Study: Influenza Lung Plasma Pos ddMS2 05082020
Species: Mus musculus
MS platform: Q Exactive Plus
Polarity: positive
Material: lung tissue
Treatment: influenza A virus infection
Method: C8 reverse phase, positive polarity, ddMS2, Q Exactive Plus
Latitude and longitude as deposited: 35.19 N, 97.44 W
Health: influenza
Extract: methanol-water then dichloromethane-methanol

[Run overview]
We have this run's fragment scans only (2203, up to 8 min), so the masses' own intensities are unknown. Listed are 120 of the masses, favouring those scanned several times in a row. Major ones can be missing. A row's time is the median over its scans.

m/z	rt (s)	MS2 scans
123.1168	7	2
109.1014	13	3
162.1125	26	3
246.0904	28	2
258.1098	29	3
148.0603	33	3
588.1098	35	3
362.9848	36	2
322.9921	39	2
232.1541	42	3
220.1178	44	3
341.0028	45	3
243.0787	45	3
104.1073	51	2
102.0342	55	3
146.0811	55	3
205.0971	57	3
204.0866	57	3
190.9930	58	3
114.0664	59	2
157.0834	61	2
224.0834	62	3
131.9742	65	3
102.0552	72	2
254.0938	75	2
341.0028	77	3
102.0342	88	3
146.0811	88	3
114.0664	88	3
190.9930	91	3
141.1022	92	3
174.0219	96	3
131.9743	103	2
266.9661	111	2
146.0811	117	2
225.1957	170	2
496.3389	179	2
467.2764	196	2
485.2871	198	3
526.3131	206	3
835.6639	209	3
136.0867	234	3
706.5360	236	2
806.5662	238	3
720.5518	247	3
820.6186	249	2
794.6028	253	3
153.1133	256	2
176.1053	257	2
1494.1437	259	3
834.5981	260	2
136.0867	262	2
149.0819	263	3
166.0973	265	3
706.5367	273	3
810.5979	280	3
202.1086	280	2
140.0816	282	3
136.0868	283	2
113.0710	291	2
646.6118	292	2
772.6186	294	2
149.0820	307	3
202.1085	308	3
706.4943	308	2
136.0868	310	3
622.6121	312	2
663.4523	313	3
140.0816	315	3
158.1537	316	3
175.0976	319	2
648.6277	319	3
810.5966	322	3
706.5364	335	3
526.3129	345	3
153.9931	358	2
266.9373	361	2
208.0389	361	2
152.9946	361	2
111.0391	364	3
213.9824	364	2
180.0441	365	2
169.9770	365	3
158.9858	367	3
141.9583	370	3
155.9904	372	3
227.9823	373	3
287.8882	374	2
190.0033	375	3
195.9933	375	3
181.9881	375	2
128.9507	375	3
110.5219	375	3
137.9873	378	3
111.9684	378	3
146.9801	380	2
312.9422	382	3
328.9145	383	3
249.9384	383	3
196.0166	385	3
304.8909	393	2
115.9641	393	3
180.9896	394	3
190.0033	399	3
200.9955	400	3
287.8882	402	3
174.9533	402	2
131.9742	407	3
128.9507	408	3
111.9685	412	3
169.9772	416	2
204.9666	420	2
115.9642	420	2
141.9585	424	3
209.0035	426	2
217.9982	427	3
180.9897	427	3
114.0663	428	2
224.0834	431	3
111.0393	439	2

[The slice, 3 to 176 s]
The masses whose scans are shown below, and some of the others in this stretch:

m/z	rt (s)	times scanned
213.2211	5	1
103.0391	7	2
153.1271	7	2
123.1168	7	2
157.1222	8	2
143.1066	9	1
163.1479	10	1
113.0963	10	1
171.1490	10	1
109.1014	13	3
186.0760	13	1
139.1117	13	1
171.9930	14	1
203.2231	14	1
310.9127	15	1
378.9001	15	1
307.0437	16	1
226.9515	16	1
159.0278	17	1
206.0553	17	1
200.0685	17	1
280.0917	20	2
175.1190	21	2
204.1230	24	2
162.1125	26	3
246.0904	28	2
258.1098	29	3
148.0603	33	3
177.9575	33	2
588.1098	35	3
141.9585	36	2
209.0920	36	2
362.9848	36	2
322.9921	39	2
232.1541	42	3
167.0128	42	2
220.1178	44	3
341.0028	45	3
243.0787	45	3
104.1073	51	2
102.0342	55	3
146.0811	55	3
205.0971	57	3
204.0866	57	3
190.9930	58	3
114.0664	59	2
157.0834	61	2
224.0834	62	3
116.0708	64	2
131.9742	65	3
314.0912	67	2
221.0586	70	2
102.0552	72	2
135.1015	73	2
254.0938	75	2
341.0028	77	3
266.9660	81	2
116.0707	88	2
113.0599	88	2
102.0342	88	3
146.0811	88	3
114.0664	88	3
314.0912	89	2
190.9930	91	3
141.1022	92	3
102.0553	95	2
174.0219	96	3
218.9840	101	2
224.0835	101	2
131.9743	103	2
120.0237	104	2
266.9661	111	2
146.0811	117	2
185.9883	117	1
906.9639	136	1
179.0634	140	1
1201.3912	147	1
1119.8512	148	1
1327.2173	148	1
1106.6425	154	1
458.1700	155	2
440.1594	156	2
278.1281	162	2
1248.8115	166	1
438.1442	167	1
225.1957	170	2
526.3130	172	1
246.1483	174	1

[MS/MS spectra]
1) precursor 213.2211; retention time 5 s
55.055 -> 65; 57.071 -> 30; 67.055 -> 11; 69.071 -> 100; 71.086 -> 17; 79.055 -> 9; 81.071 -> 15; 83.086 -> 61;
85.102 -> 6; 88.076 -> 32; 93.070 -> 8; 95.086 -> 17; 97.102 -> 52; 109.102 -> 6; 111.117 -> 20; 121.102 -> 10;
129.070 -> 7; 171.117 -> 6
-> Ion C14H29O+, likely [M+H]+ of C14H28O; structure open. Likely class: Fatty Acyls.
Peaks: 55.055 C4H7+; 57.071 C4H9+; 67.055 C5H7+; 69.071 C5H9+; 71.086 C5H11+; 81.071 C6H9+; 83.086 C6H11+; 85.102 C6H13+; 95.086 C7H11+; 97.102 C7H13+; 109.102 C8H13+; 111.117 C8H15+

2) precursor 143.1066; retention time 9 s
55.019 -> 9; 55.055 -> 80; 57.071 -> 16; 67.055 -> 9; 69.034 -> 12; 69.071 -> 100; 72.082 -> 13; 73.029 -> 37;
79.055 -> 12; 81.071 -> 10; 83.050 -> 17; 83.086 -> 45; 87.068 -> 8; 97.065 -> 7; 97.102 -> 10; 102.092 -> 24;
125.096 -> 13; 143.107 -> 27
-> Ion C8H15O2+, likely [M+H]+ of C8H14O2; structure open. Likely class: Lactones.
Peaks: 55.019 C3H3O+ (C5H12O lost); 55.055 C4H7+ (C4H8O2 lost); 57.071 C4H9+ (C4H6O2 lost); 67.055 C5H7+ (C3H8O2 lost); 69.034 C4H5O+ (C4H10O lost); 69.071 C5H9+ (C3H6O2 lost); 73.029 C3H5O2+ (C5H10 lost); 79.055 C6H7+; 81.071 C6H9+ (C2H6O2 lost); 83.050 C5H7O+ (C3H8O lost); 83.086 C6H11+ (C2H4O2 lost); 97.065 C6H9O+ (C2H6O lost); 97.102 C7H13+ (CH2O2 lost); 125.096 C8H13O+ (H2O lost); 143.107 C8H15O2+ (precursor)
Possible structures for C8H14O2 [M+H]+ (probability): 0.21 gamma-Octanolactone, CCCCC1CCC(=O)O1; 0.15 CCCC1CCCC(=O)O1; 0.03 5-butan-2-yloxolan-2-one, CCC(C)C1CCC(=O)O1; 0.61 other

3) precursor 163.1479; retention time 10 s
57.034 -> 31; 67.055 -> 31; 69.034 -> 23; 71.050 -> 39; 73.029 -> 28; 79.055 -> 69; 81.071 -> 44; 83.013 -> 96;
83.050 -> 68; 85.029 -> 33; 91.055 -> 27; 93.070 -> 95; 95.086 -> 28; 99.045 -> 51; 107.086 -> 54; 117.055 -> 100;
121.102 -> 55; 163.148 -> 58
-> The ion is C12H19+. This ion alone may not settle the call.

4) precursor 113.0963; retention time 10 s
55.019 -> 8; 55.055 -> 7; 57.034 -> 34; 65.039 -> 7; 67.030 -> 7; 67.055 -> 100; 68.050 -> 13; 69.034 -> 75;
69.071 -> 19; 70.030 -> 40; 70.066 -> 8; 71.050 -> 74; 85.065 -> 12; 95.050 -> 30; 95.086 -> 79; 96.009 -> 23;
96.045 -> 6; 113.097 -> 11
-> Ion C7H13O+, likely [M+H]+ of C7H12O; structure open. Likely class: Organooxygen compounds.
Peaks: 55.019 C3H3O+ (C4H10 lost); 55.055 C4H7+ (C3H6O lost); 57.034 C3H5O+ (C4H8 lost); 65.039 C5H5+; 67.055 C5H7+ (C2H6O lost); 69.034 C4H5O+ (C3H8 lost); 69.071 C5H9+ (C2H4O lost); 71.050 C4H7O+ (C3H6 lost); 85.065 C5H9O+ (C2H4 lost); 95.086 C7H11+ (H2O lost); 113.097 C7H13O+ (precursor)
Possible structures for C7H12O [M+H]+ (probability): 0.26 4-Heptenal, CCC=CCCC=O; 0.07 2-methylcyclohexanone, CC1CCCCC1=O; 0.05 1-Hepten-3-one, C=CC(=O)CCCC; 0.03 1,6-Heptadien-4-ol, C=CCC(O)CC=C; 0.59 other

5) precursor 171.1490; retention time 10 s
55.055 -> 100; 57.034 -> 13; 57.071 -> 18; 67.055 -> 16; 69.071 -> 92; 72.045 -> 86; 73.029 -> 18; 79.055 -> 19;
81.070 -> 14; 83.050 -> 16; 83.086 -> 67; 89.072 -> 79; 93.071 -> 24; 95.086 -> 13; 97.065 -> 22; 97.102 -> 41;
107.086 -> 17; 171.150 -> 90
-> Ion C9H19N2O+, likely [M+H]+ of C9H18N2O; structure open. A better scan would help confirm this.
Peaks: 55.055 C4H7+; 57.034 C3H5O+; 57.071 C4H9+; 67.055 C5H7+; 69.071 C5H9+; 72.045 C3H6NO+ (C6H13N lost); 79.055 C6H7+; 81.070 C6H9+ (C3H10N2O lost); 83.050 C5H7O+ (C4H12N2 lost); 83.086 C6H11+ (C3H8N2O lost); 89.072 C3H9N2O+ (C6H10 lost); 93.071 C7H9+; 95.086 C7H11+ (C2H8N2O lost); 97.065 C6H9O+ (C3H10N2 lost); 97.102 C7H13+ (C2H6N2O lost); 107.086 C8H11+; 171.150 C9H19N2O+ (precursor)

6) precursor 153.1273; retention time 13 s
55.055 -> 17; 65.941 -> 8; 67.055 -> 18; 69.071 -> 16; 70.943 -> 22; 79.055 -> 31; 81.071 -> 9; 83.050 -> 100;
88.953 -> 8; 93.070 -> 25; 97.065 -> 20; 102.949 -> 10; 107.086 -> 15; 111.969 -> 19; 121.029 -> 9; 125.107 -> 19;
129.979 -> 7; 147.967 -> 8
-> [M+H]+ of C10H16O; a weak lead is 2,4-Decadienal, CCCCCC=CC=CC=O or something close to it.
Peaks: 55.055 C4H7+ (C6H10O lost); 67.055 C5H7+ (C5H10O lost); 69.071 C5H9+ (C5H8O lost); 79.055 C6H7+ (C4H10O lost); 81.071 C6H9+ (C4H8O lost); 83.050 C5H7O+ (C5H10 lost); 93.070 C7H9+ (C3H8O lost); 97.065 C6H9O+ (C4H8 lost); 107.086 C8H11+ (C2H6O lost)

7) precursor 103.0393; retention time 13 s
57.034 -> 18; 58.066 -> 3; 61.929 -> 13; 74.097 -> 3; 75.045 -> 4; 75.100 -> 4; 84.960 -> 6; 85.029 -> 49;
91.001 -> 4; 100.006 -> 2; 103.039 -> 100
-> Ion formula probably C4H7O3+. Possibly formed in the source.
Peaks: 57.034 C3H5O+ (CH2O2 lost); 75.045 C3H7O2+ (CO lost); 85.029 C4H5O2+ (H2O lost); 103.039 C4H7O3+ (precursor)

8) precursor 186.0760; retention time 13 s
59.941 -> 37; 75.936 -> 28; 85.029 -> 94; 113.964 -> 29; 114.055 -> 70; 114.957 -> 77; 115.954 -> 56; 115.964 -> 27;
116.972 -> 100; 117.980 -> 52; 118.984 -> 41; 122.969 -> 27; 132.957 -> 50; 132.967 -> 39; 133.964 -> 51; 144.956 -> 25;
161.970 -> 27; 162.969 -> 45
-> The ion is C8H12NO4+. A better scan would help confirm this. Much of the strong signal is not assigned to this ion.

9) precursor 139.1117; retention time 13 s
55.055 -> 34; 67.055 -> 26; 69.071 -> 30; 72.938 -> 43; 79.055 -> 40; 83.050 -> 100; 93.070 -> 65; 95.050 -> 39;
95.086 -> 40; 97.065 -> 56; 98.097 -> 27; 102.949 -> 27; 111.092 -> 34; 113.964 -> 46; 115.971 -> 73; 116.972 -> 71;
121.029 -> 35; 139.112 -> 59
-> Losses from the precursor: C3H6 to 97.065, C2H6O to 93.070, C4H8 to 83.050. Low-mass fragments fit 111.092 C6H11N2+, 98.097 C6H12N+, 97.065 C6H9O+, 95.086 C7H11+, 95.050 C6H7O+, 93.070 C7H9+, 83.050 C5H7O+, 79.055 C6H7+, 69.071 C5H9+, 67.055 C5H7+, 55.055 C4H7+.

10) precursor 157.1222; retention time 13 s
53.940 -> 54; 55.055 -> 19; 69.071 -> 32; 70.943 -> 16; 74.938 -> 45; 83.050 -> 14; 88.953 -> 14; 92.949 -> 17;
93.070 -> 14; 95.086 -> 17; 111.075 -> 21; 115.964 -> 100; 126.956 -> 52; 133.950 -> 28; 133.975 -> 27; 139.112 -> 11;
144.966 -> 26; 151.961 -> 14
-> Losses from the precursor: H2O to 139.112. Low-mass fragments fit 95.086 C7H11+, 83.050 C5H7O+, 69.071 C5H9+, 55.055 C4H7+.

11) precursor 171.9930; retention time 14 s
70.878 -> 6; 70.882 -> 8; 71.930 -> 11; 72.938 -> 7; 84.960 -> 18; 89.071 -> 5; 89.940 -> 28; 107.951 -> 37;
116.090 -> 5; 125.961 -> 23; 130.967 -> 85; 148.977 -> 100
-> Reads as inorganic or metal-containing ion.

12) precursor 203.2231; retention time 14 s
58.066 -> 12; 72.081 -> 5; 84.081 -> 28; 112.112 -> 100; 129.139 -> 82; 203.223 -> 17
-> The ion is C10H27N4+. Likely class: Organonitrogen compounds.
Peaks: 58.066 C3H8N+; 72.081 C4H10N+; 84.081 C5H10N+; 129.139 C7H17N2+ (C3H10N2 lost); 203.223 C10H27N4+ (precursor)

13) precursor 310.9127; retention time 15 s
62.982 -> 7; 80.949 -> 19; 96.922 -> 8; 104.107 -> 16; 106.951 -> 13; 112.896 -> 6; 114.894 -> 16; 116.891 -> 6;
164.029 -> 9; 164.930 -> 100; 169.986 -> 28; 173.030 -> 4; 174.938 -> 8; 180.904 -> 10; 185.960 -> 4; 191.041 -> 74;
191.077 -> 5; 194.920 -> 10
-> Reads as inorganic or metal-containing ion.

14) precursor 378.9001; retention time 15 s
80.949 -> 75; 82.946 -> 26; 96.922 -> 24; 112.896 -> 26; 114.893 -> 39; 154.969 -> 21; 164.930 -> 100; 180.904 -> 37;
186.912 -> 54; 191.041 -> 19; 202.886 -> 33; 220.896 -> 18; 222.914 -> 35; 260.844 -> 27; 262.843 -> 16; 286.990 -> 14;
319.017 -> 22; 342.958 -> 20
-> Reads as inorganic or metal-containing ion.

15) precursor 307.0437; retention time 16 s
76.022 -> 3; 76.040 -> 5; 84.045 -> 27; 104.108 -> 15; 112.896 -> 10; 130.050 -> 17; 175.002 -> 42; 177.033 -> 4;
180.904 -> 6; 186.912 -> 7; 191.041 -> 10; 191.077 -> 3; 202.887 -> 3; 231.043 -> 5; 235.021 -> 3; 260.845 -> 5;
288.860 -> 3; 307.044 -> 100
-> Losses from the precursor: C5H8O4 to 175.002. Low-mass fragments fit 130.050 C5H8NO3+, 104.108 C5H14NO+, 84.045 C4H6NO+, 76.040 C2H6NO2+. Possible markers: 104.108 (choline), 84.045 (glutamate or glutamine fragment).

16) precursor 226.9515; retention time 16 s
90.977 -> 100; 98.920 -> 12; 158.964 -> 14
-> Reads as salt cluster ion.

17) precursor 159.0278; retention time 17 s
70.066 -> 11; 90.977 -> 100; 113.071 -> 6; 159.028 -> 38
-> Not annotated.

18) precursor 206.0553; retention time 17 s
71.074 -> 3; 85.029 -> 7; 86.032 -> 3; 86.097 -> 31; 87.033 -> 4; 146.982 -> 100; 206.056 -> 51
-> [M+Na]+ of C5H14NO4P, probably Phosphocholine, C[N+](C)(C)CCOP(=O)([O-])O.
Peaks: 86.097 C5H12N+; 146.982 C2H5NaO4P+ (C3H9N lost); 206.056 C5H14NNaO4P+ (precursor)
Possible structures for C5H14NO4P [M+Na]+ (probability): 0.90 Phosphocholine, C[N+](C)(C)CCOP(=O)([O-])O; 0.10 other

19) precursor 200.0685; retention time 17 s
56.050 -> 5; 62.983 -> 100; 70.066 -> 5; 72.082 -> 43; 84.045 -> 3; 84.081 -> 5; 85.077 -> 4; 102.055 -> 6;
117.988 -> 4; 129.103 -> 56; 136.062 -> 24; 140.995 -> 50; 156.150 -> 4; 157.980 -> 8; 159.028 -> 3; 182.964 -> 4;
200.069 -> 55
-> Ion formula probably C7H15KNO3+. This ion alone may not settle the call.

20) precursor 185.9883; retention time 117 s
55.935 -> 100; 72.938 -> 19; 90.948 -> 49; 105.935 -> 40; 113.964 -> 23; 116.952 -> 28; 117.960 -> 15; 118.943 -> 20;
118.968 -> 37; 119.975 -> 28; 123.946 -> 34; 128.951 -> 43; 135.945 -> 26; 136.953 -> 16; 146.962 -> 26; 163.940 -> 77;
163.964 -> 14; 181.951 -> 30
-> Reads as inorganic or metal-containing ion.

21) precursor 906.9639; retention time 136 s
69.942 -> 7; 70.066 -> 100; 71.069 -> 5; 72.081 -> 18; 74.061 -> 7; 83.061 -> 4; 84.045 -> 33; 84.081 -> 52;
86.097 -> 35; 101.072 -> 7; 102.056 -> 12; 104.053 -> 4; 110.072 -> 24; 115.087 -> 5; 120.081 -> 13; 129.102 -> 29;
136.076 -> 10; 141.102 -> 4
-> Low-mass fragments fit 136.076 C8H10NO+, 120.081 C8H10N+, 115.087 C5H11N2O+, 110.072 C5H8N3+, 102.056 C4H8NO2+, 101.072 C4H9N2O+, 86.097 C5H12N+, 84.081 C5H10N+, 84.045 C4H6NO+, 74.061 C3H8NO+, 72.081 C4H10N+, 70.066 C4H8N+. Possible markers: 110.072 (histidine immonium), 86.097 (leucine or isoleucine immonium), 84.081 (lysine or pipecolate immonium).

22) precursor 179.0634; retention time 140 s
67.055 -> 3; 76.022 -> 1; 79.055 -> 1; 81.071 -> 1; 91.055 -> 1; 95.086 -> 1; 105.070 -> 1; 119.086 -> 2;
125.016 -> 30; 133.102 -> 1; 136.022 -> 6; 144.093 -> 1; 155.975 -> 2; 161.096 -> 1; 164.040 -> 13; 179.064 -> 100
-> Ion formula probably C9H11N2S+. The call may need more than this one scan.

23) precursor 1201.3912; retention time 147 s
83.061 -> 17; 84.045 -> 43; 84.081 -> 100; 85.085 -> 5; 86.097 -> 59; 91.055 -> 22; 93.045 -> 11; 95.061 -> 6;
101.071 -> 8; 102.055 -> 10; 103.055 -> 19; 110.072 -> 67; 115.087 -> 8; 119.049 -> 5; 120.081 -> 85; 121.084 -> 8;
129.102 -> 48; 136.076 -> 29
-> Low-mass fragments fit 120.081 C8H10N+, 115.087 C5H11N2O+, 110.072 C5H8N3+, 103.055 C8H7+, 102.055 C4H8NO2+, 101.071 C4H9N2O+, 95.061 C5H7N2+, 93.045 C5H5N2+, 91.055 C7H7+, 86.097 C5H12N+, 84.081 C5H10N+, 84.045 C4H6NO+, 83.061 C4H7N2+. Possible markers: 120.081 (phenylalanine immonium), 110.072 (histidine immonium), 91.055 (benzyl or tropylium).

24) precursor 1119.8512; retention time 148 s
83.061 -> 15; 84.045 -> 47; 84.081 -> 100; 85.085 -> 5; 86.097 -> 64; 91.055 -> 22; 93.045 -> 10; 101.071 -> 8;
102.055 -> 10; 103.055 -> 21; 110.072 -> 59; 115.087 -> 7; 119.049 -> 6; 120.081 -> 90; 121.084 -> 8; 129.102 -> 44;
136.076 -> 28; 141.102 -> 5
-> Low-mass fragments fit 120.081 C8H10N+, 115.087 C5H11N2O+, 110.072 C5H8N3+, 103.055 C8H7+, 102.055 C4H8NO2+, 101.071 C4H9N2O+, 93.045 C5H5N2+, 91.055 C7H7+, 86.097 C5H12N+, 84.081 C5H10N+, 84.045 C4H6NO+, 83.061 C4H7N2+. Possible markers: 120.081 (phenylalanine immonium), 110.072 (histidine immonium), 91.055 (benzyl or tropylium).

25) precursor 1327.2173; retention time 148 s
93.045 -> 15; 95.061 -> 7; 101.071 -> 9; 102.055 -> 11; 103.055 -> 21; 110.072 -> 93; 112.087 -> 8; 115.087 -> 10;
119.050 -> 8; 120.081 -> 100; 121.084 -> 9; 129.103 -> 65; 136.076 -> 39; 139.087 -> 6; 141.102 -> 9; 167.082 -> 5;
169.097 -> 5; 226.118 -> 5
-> Low-mass fragments fit 139.087 C7H11N2O+, 120.081 C8H10N+, 115.087 C5H11N2O+, 112.087 C5H10N3+, 110.072 C5H8N3+, 103.055 C8H7+, 102.055 C4H8NO2+, 101.071 C4H9N2O+, 95.061 C5H7N2+, 93.045 C5H5N2+. Possible markers: 120.081 (phenylalanine immonium), 110.072 (histidine immonium).

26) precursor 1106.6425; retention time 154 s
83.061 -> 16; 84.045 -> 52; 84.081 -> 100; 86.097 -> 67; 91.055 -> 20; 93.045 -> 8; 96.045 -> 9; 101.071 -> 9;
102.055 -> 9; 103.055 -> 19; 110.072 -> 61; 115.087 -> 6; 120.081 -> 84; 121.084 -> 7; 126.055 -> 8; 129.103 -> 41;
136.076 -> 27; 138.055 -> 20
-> Low-mass fragments fit 120.081 C8H10N+, 115.087 C5H11N2O+, 110.072 C5H8N3+, 103.055 C8H7+, 102.055 C4H8NO2+, 101.071 C4H9N2O+, 96.045 C5H6NO+, 93.045 C5H5N2+, 91.055 C7H7+, 86.097 C5H12N+, 84.081 C5H10N+, 84.045 C4H6NO+, 83.061 C4H7N2+. Possible markers: 120.081 (phenylalanine immonium), 110.072 (histidine immonium), 91.055 (benzyl or tropylium).

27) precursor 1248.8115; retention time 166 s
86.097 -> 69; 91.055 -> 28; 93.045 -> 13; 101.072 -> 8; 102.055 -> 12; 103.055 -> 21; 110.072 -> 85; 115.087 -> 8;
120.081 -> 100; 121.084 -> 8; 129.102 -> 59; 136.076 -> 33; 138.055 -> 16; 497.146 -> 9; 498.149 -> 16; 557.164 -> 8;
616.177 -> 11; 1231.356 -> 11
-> Low-mass fragments fit 120.081 C8H10N+, 115.087 C5H11N2O+, 110.072 C5H8N3+, 103.055 C8H7+, 102.055 C4H8NO2+, 101.072 C4H9N2O+, 93.045 C5H5N2+, 91.055 C7H7+, 86.097 C5H12N+. Possible markers: 120.081 (phenylalanine immonium), 110.072 (histidine immonium), 91.055 (benzyl or tropylium).

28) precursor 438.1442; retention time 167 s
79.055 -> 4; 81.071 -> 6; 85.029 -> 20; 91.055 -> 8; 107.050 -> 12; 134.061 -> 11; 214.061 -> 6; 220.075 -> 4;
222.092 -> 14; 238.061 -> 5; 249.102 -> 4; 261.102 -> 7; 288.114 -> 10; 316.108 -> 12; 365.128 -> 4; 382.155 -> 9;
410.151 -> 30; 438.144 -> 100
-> Ion C26H20N3O4+, likely [M+H]+ of C26H19N3O4; structure open.
Peaks: 79.055 C6H7+; 81.071 C6H9+; 85.029 C4H5O2+; 91.055 C7H7+; 107.050 C7H7O+; 134.061 C8H8NO+; 222.092 C15H12NO+; 249.102 C16H13N2O+; 261.102 C17H13N2O+; 288.114 C18H14N3O+; 316.108 C19H14N3O2+; 382.155 C24H20N3O2+ (C2O2 lost); 410.151 C25H20N3O3+ (CO lost); 438.144 C26H20N3O4+ (precursor)
Possible structures for C26H19N3O4 [M+H]+ (probability): 0.06 O=C1C(=Cc2ccc(O)cc2)N=C2C(Cc3cccc(O)c3)=NC(c3ccc(O)cc3)=CN12 (in silico); 0.06 O=C1C(=Cc2ccc(O)c(O)c2)N=C2C(Cc3ccccc3)=NC(c3ccc(O)cc3)=CN12 (in silico); 0.88 other

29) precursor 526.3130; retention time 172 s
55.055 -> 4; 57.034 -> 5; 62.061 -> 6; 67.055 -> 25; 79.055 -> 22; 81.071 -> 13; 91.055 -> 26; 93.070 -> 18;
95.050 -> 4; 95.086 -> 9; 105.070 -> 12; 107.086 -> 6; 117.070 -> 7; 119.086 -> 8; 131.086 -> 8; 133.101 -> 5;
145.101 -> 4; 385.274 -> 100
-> The ion is C24H49NO9P+. Likely class: Glycerophospholipids.
Peaks: 55.055 C4H7+; 57.034 C3H5O+; 62.061 C2H8NO+; 67.055 C5H7+; 79.055 C6H7+; 81.071 C6H9+; 91.055 C7H7+; 93.070 C7H9+; 95.086 C7H11+; 105.070 C8H9+; 107.086 C8H11+; 117.070 C9H9+; 119.086 C9H11+; 131.086 C10H11+; 133.101 C10H13+; 145.101 C11H13+; 385.274 C18H42O6P+

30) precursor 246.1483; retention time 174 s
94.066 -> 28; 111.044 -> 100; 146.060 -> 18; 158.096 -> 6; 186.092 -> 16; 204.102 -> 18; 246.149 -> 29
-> Ion C15H20NO2+, likely [M+H]+ of C15H19NO2; structure open.
Peaks: 94.066 C6H8N+; 111.044 C6H7O2+; 146.060 C9H8NO+; 158.096 C11H12N+ (C4H8O2 lost); 186.092 C12H12NO+ (C3H8O lost); 204.102 C12H14NO2+ (C3H6 lost); 246.149 C15H20NO2+ (precursor)

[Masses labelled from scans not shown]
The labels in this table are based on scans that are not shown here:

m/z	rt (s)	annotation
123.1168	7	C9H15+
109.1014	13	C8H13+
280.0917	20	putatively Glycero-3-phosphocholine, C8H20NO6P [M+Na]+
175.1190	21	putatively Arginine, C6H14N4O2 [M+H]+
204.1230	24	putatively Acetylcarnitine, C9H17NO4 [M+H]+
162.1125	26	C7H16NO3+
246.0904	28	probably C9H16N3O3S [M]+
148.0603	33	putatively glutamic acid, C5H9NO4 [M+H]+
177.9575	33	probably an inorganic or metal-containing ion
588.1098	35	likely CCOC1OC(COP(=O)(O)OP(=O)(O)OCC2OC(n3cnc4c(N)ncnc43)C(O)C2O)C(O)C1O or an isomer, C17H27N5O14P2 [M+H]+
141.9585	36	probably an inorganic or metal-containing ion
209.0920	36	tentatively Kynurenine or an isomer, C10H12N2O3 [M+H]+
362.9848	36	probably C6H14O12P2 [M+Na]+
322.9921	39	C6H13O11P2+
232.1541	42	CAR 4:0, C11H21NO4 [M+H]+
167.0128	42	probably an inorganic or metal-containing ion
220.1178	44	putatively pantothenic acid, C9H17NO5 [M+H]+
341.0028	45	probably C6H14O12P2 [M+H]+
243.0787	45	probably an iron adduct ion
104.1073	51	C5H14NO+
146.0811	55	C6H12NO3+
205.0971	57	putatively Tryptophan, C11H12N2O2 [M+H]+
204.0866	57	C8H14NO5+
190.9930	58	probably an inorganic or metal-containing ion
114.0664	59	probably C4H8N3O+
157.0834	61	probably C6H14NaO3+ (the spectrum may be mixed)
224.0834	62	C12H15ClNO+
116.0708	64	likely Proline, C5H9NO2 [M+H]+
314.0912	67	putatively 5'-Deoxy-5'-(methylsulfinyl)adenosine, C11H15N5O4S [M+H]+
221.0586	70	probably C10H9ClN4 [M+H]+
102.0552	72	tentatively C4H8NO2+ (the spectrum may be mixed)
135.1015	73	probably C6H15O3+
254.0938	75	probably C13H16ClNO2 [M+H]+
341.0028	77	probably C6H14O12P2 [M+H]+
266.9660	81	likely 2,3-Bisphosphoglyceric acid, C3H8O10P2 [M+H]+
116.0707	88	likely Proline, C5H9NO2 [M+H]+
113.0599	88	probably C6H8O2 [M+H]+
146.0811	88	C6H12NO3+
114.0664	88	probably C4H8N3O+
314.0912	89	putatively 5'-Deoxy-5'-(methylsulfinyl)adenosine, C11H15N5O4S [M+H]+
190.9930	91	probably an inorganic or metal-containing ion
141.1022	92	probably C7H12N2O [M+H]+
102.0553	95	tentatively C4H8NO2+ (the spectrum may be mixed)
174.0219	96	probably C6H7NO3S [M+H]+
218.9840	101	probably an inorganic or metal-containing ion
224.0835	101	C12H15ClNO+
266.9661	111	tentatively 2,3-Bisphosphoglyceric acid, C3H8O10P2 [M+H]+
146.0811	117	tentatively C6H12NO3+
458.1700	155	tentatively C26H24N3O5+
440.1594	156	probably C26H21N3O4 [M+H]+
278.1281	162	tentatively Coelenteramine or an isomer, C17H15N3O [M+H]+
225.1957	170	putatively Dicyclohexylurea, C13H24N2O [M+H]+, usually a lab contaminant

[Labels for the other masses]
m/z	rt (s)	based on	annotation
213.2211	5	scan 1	probably C14H28O [M+H]+
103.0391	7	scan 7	tentatively C4H7O3+
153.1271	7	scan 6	tentatively 2,4-Decadienal or an isomer, C10H16O [M+H]+
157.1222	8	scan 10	unlabelled
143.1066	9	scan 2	probably C8H14O2 [M+H]+
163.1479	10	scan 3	probably C12H19+
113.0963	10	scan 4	probably C7H12O [M+H]+
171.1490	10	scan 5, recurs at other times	probably C9H18N2O [M+H]+ (perhaps background, or a peak's tail)
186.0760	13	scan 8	probably C8H12NO4+ (the spectrum may be mixed)
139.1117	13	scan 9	unlabelled
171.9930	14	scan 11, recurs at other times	probably an inorganic or metal-containing ion (perhaps background, or a peak's tail)
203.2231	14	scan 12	C10H27N4+
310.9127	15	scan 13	probably an inorganic or metal-containing ion
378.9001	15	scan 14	probably an inorganic or metal-containing ion
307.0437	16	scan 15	unlabelled
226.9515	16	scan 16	probably a salt cluster ion
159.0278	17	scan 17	unlabelled
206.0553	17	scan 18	likely Phosphocholine, C5H14NO4P [M+Na]+
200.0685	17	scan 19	tentatively C7H15KNO3+
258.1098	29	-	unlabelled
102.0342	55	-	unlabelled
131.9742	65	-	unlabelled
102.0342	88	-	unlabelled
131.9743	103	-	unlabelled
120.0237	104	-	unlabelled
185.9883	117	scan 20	probably an inorganic or metal-containing ion
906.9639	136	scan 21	unlabelled
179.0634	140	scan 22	tentatively C9H11N2S+
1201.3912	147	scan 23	unlabelled
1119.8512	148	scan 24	unlabelled
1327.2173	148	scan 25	unlabelled
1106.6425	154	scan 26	unlabelled
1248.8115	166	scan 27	unlabelled
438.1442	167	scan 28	probably C26H19N3O4 [M+H]+
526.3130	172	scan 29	C24H49NO9P+
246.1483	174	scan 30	probably C15H19NO2 [M+H]+